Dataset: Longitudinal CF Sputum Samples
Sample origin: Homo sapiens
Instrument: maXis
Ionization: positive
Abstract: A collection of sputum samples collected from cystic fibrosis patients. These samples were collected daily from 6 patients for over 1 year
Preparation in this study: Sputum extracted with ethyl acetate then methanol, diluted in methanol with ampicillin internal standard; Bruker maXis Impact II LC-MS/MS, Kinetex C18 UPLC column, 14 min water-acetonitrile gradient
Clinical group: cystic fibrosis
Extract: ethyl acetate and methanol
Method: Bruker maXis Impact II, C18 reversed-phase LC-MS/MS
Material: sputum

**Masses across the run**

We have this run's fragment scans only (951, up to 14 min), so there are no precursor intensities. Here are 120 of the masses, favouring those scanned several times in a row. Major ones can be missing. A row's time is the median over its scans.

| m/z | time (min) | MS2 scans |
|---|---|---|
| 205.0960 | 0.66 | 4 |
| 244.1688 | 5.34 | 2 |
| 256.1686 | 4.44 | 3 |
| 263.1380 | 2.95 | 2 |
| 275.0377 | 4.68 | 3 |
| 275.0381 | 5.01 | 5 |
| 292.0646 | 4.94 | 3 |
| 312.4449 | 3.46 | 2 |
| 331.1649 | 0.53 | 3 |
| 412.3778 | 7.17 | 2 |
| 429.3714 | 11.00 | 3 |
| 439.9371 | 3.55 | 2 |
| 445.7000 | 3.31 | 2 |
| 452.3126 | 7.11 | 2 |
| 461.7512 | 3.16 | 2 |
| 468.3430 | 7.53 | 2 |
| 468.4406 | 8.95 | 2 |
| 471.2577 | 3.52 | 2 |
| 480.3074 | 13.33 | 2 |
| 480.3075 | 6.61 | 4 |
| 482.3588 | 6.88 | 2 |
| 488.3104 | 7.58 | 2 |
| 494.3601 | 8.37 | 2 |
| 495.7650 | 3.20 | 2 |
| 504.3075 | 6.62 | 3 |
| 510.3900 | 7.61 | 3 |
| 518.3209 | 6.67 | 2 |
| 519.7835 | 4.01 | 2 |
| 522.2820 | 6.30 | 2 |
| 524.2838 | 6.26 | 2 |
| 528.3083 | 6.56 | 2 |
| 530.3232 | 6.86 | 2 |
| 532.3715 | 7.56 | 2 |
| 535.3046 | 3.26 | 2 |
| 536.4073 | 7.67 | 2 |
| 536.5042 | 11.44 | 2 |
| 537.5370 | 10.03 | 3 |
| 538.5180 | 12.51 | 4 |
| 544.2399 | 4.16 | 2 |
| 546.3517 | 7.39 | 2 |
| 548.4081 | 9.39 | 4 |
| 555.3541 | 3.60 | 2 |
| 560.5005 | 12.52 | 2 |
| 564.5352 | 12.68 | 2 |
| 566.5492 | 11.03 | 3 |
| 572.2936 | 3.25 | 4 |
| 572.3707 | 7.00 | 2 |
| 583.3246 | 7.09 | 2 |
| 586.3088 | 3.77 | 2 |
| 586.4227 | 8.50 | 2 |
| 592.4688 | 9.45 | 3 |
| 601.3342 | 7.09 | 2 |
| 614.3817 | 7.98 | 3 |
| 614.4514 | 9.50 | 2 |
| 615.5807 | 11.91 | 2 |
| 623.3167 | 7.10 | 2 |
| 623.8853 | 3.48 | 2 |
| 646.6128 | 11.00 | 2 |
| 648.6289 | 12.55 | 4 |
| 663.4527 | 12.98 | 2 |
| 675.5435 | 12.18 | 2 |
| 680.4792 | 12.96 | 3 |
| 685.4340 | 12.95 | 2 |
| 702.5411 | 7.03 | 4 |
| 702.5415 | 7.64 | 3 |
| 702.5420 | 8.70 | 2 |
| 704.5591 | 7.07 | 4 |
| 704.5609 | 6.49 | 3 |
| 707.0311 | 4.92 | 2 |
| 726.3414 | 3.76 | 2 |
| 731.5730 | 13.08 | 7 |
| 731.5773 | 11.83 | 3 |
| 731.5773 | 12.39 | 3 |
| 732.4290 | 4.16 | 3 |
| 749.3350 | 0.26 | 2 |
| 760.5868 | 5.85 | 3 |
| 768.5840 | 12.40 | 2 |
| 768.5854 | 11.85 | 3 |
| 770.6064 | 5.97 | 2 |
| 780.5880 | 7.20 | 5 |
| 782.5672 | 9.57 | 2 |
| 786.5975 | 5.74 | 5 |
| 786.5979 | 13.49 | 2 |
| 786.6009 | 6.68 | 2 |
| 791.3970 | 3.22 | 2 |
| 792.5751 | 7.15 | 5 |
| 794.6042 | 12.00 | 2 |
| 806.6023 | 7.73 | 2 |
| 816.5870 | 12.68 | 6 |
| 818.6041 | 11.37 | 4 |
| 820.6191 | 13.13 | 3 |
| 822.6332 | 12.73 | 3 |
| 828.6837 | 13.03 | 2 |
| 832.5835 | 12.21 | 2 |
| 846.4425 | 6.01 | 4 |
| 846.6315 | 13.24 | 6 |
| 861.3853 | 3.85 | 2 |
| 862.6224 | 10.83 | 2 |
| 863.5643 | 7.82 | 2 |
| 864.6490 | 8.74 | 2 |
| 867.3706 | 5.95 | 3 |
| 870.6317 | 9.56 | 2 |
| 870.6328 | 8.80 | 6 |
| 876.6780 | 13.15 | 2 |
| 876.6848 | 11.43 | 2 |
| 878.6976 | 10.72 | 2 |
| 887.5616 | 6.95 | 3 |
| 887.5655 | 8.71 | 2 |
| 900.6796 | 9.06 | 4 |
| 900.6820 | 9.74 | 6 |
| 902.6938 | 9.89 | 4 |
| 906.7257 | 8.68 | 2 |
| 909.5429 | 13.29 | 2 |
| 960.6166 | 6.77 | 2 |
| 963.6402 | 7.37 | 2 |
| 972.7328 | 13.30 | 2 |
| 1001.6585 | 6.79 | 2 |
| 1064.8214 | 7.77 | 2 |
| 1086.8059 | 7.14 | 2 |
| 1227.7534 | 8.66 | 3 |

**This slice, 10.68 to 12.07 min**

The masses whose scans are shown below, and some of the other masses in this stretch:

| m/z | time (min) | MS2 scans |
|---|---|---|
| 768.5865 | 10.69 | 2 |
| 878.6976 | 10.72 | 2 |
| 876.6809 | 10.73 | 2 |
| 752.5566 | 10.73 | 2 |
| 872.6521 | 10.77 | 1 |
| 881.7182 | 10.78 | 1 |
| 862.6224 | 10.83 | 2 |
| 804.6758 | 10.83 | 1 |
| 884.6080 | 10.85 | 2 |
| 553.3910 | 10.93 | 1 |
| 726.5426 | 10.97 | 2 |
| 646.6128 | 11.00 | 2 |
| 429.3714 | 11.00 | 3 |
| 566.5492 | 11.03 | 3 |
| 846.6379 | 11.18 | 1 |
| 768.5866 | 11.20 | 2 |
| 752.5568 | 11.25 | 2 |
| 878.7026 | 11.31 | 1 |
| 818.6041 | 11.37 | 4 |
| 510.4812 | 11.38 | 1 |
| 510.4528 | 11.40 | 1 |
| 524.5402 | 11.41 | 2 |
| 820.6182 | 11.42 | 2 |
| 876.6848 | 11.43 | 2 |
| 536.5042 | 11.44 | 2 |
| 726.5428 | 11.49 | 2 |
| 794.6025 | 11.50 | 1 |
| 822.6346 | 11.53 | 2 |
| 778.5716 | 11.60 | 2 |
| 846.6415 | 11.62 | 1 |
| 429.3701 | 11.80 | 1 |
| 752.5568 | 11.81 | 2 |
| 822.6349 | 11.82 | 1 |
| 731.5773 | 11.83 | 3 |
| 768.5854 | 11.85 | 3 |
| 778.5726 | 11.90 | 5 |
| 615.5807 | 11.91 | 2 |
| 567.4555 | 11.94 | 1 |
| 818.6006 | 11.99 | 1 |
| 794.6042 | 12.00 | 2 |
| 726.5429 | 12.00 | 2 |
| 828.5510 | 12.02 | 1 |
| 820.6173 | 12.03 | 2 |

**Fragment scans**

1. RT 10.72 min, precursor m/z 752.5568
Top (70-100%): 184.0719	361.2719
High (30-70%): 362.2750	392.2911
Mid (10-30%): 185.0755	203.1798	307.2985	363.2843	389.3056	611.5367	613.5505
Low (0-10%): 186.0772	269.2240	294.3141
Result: Composition C43H79NO7P+; not identified further. Class: Glycerophospholipids.
Annotated peaks:
m/z 613.5505 C41H73O3+ loss of C2H6NO4P
m/z 611.5367 C41H71O3+ loss of C2H8NO4P
m/z 389.3056 C28H39N+•
m/z 363.2843 C23H39O3+
m/z 361.2719 C23H37O3+
m/z 307.2985 C21H39O+
m/z 294.3141 C20H40N+
m/z 269.2240 C20H29+

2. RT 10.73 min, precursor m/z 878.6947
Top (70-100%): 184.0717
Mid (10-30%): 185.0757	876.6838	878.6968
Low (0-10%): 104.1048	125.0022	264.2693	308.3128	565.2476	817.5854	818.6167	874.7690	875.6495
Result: Lipid: PC O-44:5 (C52H96NO7P, [M+H]+).

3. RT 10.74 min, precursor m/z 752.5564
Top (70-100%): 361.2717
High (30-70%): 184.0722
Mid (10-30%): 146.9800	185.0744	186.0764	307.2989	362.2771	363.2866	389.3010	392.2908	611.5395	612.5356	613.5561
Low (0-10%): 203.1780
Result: Composition C43H79NO7P+; not identified further. Class: Glycerophospholipids.
Annotated peaks:
m/z 389.3010 C25H41O3+
m/z 363.2866 C23H39O3+
m/z 361.2717 C23H37O3+
m/z 307.2989 C21H39O+
m/z 203.1780 C15H23+

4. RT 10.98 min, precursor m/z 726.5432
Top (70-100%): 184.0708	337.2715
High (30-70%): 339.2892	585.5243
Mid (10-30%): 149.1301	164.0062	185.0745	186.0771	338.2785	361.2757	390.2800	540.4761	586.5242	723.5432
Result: Composition C41H77NO7P+; not identified further. Class: Glycerophospholipids.
Annotated peaks:
m/z 586.5242 C35H73NO3P+ loss of C6H4O4
m/z 361.2757 C26H35N+•
m/z 339.2892 C24H37N+•
m/z 337.2715 C21H37O3+
m/z 149.1301 C11H17+

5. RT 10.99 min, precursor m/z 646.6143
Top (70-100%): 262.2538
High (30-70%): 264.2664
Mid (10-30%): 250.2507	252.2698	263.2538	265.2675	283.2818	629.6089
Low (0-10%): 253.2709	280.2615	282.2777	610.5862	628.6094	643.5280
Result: ceramide; Cer 42:3;O2; C42H79NO3; [M+H]+. Only the total of carbons and double bonds is known.
Annotated peaks:
m/z 629.6089 C42H79NO2+•
m/z 610.5862 C42H76NO+ loss of 2 H2O
m/z 282.2777 C18H36NO+
m/z 280.2615 C18H34NO+
m/z 264.2664 C18H34N+
m/z 250.2507 C17H32N+

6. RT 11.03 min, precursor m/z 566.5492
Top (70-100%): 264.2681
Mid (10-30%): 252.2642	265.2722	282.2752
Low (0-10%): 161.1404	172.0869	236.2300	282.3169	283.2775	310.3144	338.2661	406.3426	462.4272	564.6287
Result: Fragments are those of a ceramide. Mass fits Cer 18:1;O2/18:0, C36H71NO3, as [M+H]+. Double-bond positions are not determined.
Annotated peaks:
m/z 282.2752 C18H36NO+
m/z 264.2681 C18H34N+
m/z 252.2642 C17H34N+

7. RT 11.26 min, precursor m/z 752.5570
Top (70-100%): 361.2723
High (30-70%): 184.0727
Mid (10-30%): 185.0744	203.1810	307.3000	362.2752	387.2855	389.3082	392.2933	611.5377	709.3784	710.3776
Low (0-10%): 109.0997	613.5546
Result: Composition C43H79NO7P+; not identified further. Class: Glycerophospholipids.
Annotated peaks:
m/z 611.5377 C41H71O3+ loss of C2H8NO4P
m/z 392.2933 C27H38NO+
m/z 387.2855 C25H39O3+
m/z 361.2723 C23H37O3+
m/z 109.0997 C8H13+

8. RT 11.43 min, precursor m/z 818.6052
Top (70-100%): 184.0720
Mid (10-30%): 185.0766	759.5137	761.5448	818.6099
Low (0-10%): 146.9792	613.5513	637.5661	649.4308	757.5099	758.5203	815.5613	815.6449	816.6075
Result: Likely formula C48H84NO7P ([M+H]+, ion C48H85NO7P+). Class: Glycerophospholipids.
Annotated peaks:
m/z 761.5448 C45H78O7P+ loss of C3H7N

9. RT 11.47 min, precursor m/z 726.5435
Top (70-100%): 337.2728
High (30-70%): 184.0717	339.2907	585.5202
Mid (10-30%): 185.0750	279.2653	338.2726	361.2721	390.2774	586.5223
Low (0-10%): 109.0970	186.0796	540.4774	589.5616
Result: Composition C41H77NO7P+; not identified further. Class: Glycerophospholipids.
Annotated peaks:
m/z 585.5202 C39H69O3+ loss of C2H8NO4P
m/z 390.2774 C27H36NO+
m/z 361.2721 C23H37O3+
m/z 339.2907 C24H37N+•
m/z 279.2653 C19H35O+

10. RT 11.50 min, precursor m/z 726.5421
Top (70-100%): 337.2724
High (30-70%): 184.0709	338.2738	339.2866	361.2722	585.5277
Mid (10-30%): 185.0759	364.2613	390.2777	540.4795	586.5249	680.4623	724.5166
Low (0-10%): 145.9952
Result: Composition C41H77NO7P+; not identified further. Class: Glycerophospholipids.
Annotated peaks:
m/z 586.5249 C35H73NO3P+ loss of C6H4O4
m/z 390.2777 C27H36NO+
m/z 364.2613 C25H34NO+
m/z 361.2722 C23H37O3+
m/z 339.2866 C21H39O3+
m/z 337.2724 C21H37O3+

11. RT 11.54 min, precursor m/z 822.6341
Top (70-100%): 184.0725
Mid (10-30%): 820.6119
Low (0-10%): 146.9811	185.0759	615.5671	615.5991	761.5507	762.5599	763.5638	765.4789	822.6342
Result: Likely the lipid PC O-40:5 (C48H88NO7P, [M+H]+). This scan alone may not settle the call.

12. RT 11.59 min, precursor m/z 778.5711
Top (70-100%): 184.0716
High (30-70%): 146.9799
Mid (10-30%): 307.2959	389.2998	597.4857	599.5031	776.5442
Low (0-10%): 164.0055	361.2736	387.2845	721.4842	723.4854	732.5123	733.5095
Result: Tentative composition C45H81NO7P+. Class: Glycerophospholipids.
Annotated peaks:
m/z 733.5095 C43H74O7P+ loss of C2H7N
m/z 389.2998 C25H41O3+
m/z 387.2845 C25H39O3+
m/z 307.2959 C21H39O+

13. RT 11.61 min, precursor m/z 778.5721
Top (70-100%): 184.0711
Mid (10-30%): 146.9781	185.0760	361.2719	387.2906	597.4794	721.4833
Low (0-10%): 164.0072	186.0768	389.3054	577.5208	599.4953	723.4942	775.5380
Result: Tentative composition C45H81NO7P+. Class: Glycerophospholipids.
Annotated peaks:
m/z 599.4953 C39H67O4+ loss of C6H14NO3P
m/z 387.2906 C28H37N+•
m/z 361.2719 C23H37O3+

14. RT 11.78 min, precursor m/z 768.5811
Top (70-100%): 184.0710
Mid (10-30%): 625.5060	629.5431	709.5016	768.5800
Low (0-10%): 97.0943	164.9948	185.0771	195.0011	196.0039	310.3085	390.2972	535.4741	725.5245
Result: Tentative composition C44H83NO7P+. This scan alone may not settle the call.
Annotated peaks:
m/z 768.5800 C44H83NO7P+ precursor
m/z 629.5431 C41H73O4+ loss of C3H10NO3P
m/z 390.2972 C24H40NO3+
m/z 310.3085 C20H40NO+

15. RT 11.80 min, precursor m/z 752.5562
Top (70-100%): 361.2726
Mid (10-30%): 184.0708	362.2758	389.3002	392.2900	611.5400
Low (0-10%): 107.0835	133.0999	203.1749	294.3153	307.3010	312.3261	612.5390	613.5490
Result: Composition C43H79NO7P+; not identified further. Class: Glycerophospholipids.
Annotated peaks:
m/z 613.5490 C41H73O3+ loss of C2H6NO4P
m/z 612.5390 C37H75NO3P+ loss of C6H4O4
m/z 389.3002 C25H41O3+
m/z 133.0999 C10H13+
m/z 107.0835 C8H11+

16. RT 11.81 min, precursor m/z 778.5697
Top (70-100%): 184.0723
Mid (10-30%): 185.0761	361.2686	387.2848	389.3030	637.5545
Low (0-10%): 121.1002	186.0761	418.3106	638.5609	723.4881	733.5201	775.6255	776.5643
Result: Composition C45H81NO7P+; not identified further. Class: Glycerophospholipids.
Annotated peaks:
m/z 389.3030 C25H41O3+
m/z 387.2848 C25H39O3+
m/z 361.2686 C23H37O3+
m/z 121.1002 C9H13+

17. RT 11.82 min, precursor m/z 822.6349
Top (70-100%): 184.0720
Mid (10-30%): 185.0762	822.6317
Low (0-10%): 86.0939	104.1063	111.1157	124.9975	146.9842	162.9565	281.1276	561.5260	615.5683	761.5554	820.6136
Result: Likely formula C48H88NO7P ([M+H]+, ion C48H89NO7P+). Class: Glycerophospholipids. This scan alone may not settle the call.

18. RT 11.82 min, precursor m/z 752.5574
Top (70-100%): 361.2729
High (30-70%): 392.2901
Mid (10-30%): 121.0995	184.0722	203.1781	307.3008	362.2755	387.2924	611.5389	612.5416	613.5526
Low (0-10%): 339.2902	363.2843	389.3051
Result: Composition C43H79NO7P+; not identified further. Class: Glycerophospholipids.
Annotated peaks:
m/z 613.5526 C41H73O3+ loss of C2H6NO4P
m/z 363.2843 C23H39O3+
m/z 203.1781 C15H23+
m/z 121.0995 C9H13+

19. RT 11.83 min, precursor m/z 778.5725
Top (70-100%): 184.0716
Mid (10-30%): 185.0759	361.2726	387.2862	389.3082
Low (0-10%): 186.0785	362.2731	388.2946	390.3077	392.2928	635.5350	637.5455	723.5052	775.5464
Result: Composition C45H81NO7P+; not identified further. Class: Glycerophospholipids.
Annotated peaks:
m/z 392.2928 C27H38NO+
m/z 390.3077 C21H45NO3P+
m/z 387.2862 C25H39O3+

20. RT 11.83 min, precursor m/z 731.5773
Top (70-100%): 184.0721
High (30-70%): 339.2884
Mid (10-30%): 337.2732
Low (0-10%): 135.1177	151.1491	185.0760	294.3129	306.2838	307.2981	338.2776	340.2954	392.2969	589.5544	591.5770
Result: Composition C41H81NO7P+; not identified further. Class: Glycerophospholipids. What was isolated is the M+1 isotope of that ion.

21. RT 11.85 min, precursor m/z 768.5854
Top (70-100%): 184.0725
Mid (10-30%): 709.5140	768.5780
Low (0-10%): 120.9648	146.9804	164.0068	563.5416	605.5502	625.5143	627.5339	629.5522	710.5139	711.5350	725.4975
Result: Likely formula C44H82NO7P ([M+H]+, ion C44H83NO7P+). Class: Glycerophospholipids. This scan alone may not settle the call.
Annotated peaks:
m/z 768.5780 C44H83NO7P+ precursor
m/z 709.5140 C41H74O7P+ loss of C3H9N

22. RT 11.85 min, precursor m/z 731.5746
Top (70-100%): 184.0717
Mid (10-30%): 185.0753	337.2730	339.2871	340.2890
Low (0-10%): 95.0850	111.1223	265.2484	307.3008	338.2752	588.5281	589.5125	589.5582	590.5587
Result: Composition C41H81NO7P+; not identified further. Class: Glycerophospholipids. What was isolated is the M+1 isotope of that ion.

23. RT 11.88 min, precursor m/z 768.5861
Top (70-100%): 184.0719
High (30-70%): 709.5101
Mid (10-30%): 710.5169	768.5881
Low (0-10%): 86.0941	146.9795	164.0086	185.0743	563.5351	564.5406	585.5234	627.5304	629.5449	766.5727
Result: Likely formula C44H82NO7P ([M+H]+, ion C44H83NO7P+). Class: Glycerophospholipids. This scan alone may not settle the call.
Annotated peaks:
m/z 768.5881 C44H83NO7P+ precursor
m/z 710.5169 C41H75O7P+•
m/z 709.5101 C41H74O7P+ loss of C3H9N
m/z 627.5304 C41H71O4+
m/z 563.5351 C37H71O3+
m/z 164.0086 C4H7NO4P+

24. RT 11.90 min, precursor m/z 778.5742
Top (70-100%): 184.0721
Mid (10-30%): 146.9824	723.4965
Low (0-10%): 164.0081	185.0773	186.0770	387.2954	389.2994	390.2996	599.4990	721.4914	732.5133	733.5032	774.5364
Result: Tentative composition C45H81NO7P+. Class: Glycerophospholipids.
Annotated peaks:
m/z 599.4990 C39H67O4+ loss of C6H14NO3P
m/z 389.2994 C25H41O3+
m/z 164.0081 C4H7NO4P+
m/z 146.9824 C4H4O4P+

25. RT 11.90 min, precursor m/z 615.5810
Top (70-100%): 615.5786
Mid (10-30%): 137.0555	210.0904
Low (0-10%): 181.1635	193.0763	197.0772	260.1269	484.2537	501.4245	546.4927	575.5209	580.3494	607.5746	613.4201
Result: Tentative composition C38H76N2NaO2+. This ion alone may not settle the call.

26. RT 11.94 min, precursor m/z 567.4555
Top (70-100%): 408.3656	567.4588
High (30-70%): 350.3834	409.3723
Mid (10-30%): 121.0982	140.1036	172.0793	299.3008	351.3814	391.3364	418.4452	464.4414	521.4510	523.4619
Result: Precursor loses CO2 to 523.4619.

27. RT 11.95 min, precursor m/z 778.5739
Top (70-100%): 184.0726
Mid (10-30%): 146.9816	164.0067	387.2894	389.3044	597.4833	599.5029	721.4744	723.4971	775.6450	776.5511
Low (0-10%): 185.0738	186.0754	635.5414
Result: Likely formula C45H80NO7P ([M+H]+, ion C45H81NO7P+). Class: Glycerophospholipids.
Annotated peaks:
m/z 387.2894 C28H37N+•
m/z 146.9816 C4H4O4P+

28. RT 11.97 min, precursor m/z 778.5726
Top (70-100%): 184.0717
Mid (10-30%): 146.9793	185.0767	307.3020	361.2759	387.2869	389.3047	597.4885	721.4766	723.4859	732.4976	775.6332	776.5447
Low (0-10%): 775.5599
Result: Tentative composition C45H81NO7P+.
Annotated peaks:
m/z 732.4976 C43H73O7P+•
m/z 387.2869 C25H39O3+

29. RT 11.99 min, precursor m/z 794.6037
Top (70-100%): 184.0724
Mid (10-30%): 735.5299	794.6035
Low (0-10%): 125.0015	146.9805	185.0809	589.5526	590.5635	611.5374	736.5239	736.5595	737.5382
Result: A weak lead: PC O-38:5, C46H84NO7P, [M+H]+. This scan alone may not settle the call.
Annotated peaks:
m/z 794.6035 C46H85NO7P+ precursor
m/z 735.5299 C43H76O7P+ loss of C3H9N

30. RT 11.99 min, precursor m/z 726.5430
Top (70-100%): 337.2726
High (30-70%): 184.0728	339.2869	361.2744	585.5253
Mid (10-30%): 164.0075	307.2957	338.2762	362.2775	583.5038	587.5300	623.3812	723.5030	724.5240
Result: Tentative composition C41H77NO7P+. Class: Glycerophospholipids.
Annotated peaks:
m/z 583.5038 C39H67O3+
m/z 362.2775 C19H41NO3P+
m/z 361.2744 C26H35N+•
m/z 339.2869 C21H39O3+
m/z 307.2957 C21H39O+

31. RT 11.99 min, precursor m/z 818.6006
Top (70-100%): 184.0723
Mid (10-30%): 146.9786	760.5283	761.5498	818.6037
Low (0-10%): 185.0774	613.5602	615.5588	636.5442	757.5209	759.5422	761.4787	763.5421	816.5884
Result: Likely the lipid PC O-40:7 (C48H84NO7P, [M+H]+).
Annotated peaks:
m/z 818.6037 C48H85NO7P+ precursor
m/z 760.5283 C45H77O7P+•

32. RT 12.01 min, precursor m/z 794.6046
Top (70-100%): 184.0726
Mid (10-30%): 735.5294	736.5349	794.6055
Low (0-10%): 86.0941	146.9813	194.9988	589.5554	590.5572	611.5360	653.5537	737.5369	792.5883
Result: A weak lead: PC O-38:5, C46H84NO7P, [M+H]+. This scan alone may not settle the call.
Annotated peaks:
m/z 794.6055 C46H85NO7P+ precursor
m/z 737.5369 C43H78O7P+ loss of C3H7N
m/z 735.5294 C43H76O7P+ loss of C3H9N
m/z 611.5360 C41H71O3+ loss of C5H14NO4P

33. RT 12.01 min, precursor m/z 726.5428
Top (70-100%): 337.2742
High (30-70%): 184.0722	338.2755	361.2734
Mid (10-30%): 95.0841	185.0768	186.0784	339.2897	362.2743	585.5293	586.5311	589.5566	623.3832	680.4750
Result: Composition C41H77NO7P+; not identified further. Class: Glycerophospholipids.
Annotated peaks:
m/z 680.4750 C39H69O7P+•
m/z 585.5293 C36H74O3P+ loss of C5H3NO4
m/z 339.2897 C24H37N+•
m/z 337.2742 C24H35N+•
m/z 95.0841 C7H11+

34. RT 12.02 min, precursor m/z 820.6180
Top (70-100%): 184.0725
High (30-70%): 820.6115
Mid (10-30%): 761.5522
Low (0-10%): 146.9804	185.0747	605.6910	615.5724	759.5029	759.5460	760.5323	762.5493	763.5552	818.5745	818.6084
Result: A weak lead: PC O-40:6, C48H86NO7P, [M+H]+.

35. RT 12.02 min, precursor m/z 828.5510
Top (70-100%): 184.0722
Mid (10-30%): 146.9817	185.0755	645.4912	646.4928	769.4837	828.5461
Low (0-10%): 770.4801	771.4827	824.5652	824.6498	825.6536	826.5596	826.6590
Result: Likely formula C48H78NO8P ([M+H]+, ion C48H79NO8P+). Class: Glycerophospholipids.
Annotated peaks:
m/z 828.5461 C48H79NO8P+ precursor
m/z 771.4827 C45H72O8P+ loss of C3H7N
m/z 645.4912 C40H70O4P+ loss of C8H9NO4
m/z 146.9817 C4H4O4P+

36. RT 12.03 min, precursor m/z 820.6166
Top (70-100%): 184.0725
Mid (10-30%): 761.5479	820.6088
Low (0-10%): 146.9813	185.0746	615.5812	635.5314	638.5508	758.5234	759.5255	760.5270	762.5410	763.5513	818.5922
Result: A weak lead: PC O-40:6, C48H86NO7P, [M+H]+. This scan alone may not settle the call.
Annotated peaks:
m/z 820.6088 C48H87NO7P+ precursor
m/z 762.5410 C44H77NO7P+ loss of C4H10

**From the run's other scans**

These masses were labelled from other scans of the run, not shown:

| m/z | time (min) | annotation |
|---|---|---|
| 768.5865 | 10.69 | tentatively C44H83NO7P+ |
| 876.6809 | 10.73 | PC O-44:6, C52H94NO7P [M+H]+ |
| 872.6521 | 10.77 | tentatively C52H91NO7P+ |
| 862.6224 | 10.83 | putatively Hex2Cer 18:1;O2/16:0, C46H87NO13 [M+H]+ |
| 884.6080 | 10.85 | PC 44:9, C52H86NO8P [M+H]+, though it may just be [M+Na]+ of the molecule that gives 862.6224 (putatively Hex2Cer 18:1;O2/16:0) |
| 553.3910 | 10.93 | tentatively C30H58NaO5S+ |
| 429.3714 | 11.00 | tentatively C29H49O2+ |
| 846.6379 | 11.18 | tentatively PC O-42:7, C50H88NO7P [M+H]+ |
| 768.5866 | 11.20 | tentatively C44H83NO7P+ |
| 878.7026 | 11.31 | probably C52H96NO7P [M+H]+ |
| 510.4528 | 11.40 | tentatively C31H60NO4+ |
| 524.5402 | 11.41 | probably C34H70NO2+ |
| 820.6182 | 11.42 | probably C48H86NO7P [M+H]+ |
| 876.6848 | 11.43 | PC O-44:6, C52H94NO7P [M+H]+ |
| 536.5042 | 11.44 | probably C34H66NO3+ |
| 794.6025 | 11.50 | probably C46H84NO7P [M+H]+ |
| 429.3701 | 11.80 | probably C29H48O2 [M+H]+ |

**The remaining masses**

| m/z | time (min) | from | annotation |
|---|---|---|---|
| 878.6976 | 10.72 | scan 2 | PC O-44:5, C52H96NO7P [M+H]+ |
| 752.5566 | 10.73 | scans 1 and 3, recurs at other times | C43H79NO7P+ (perhaps background, or a peak's tail) |
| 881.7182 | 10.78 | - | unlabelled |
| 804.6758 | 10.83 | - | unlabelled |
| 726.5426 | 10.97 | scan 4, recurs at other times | C41H77NO7P+ (perhaps background, or a peak's tail) |
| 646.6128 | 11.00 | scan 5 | Cer 42:3;O2, C42H79NO3 [M+H]+ |
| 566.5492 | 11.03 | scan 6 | Cer 18:1;O2/18:0, C36H71NO3 [M+H]+ |
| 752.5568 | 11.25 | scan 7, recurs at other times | C43H79NO7P+ (perhaps background, or a peak's tail) |
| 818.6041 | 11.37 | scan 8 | probably C48H84NO7P [M+H]+ |
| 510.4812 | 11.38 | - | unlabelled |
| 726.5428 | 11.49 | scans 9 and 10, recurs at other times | C41H77NO7P+ (perhaps background, or a peak's tail) |
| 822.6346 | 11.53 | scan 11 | likely PC O-40:5, C48H88NO7P [M+H]+ |
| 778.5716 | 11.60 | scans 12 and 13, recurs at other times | tentatively C45H81NO7P+ (perhaps background, or a peak's tail) |
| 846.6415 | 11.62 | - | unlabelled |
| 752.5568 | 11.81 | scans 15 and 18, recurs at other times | C43H79NO7P+ (perhaps background, or a peak's tail) |
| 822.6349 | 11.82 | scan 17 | probably C48H88NO7P [M+H]+ |
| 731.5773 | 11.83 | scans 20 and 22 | perhaps an isotope peak of C41H81NO7P+ |
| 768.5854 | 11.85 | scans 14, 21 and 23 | probably C44H82NO7P [M+H]+ |
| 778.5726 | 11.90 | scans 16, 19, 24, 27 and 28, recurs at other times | probably C45H80NO7P [M+H]+ (perhaps background, or a peak's tail) |
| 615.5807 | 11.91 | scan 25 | tentatively C38H76N2NaO2+ |
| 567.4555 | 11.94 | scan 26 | unlabelled |
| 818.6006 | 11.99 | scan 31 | likely PC O-40:7, C48H84NO7P [M+H]+ |
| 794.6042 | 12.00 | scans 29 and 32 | tentatively PC O-38:5, C46H84NO7P [M+H]+ |
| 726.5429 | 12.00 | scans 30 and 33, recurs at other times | tentatively C41H77NO7P+ (perhaps background, or a peak's tail) |
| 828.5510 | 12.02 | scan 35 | probably C48H78NO8P [M+H]+ |
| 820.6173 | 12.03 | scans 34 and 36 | tentatively PC O-40:6, C48H86NO7P [M+H]+ |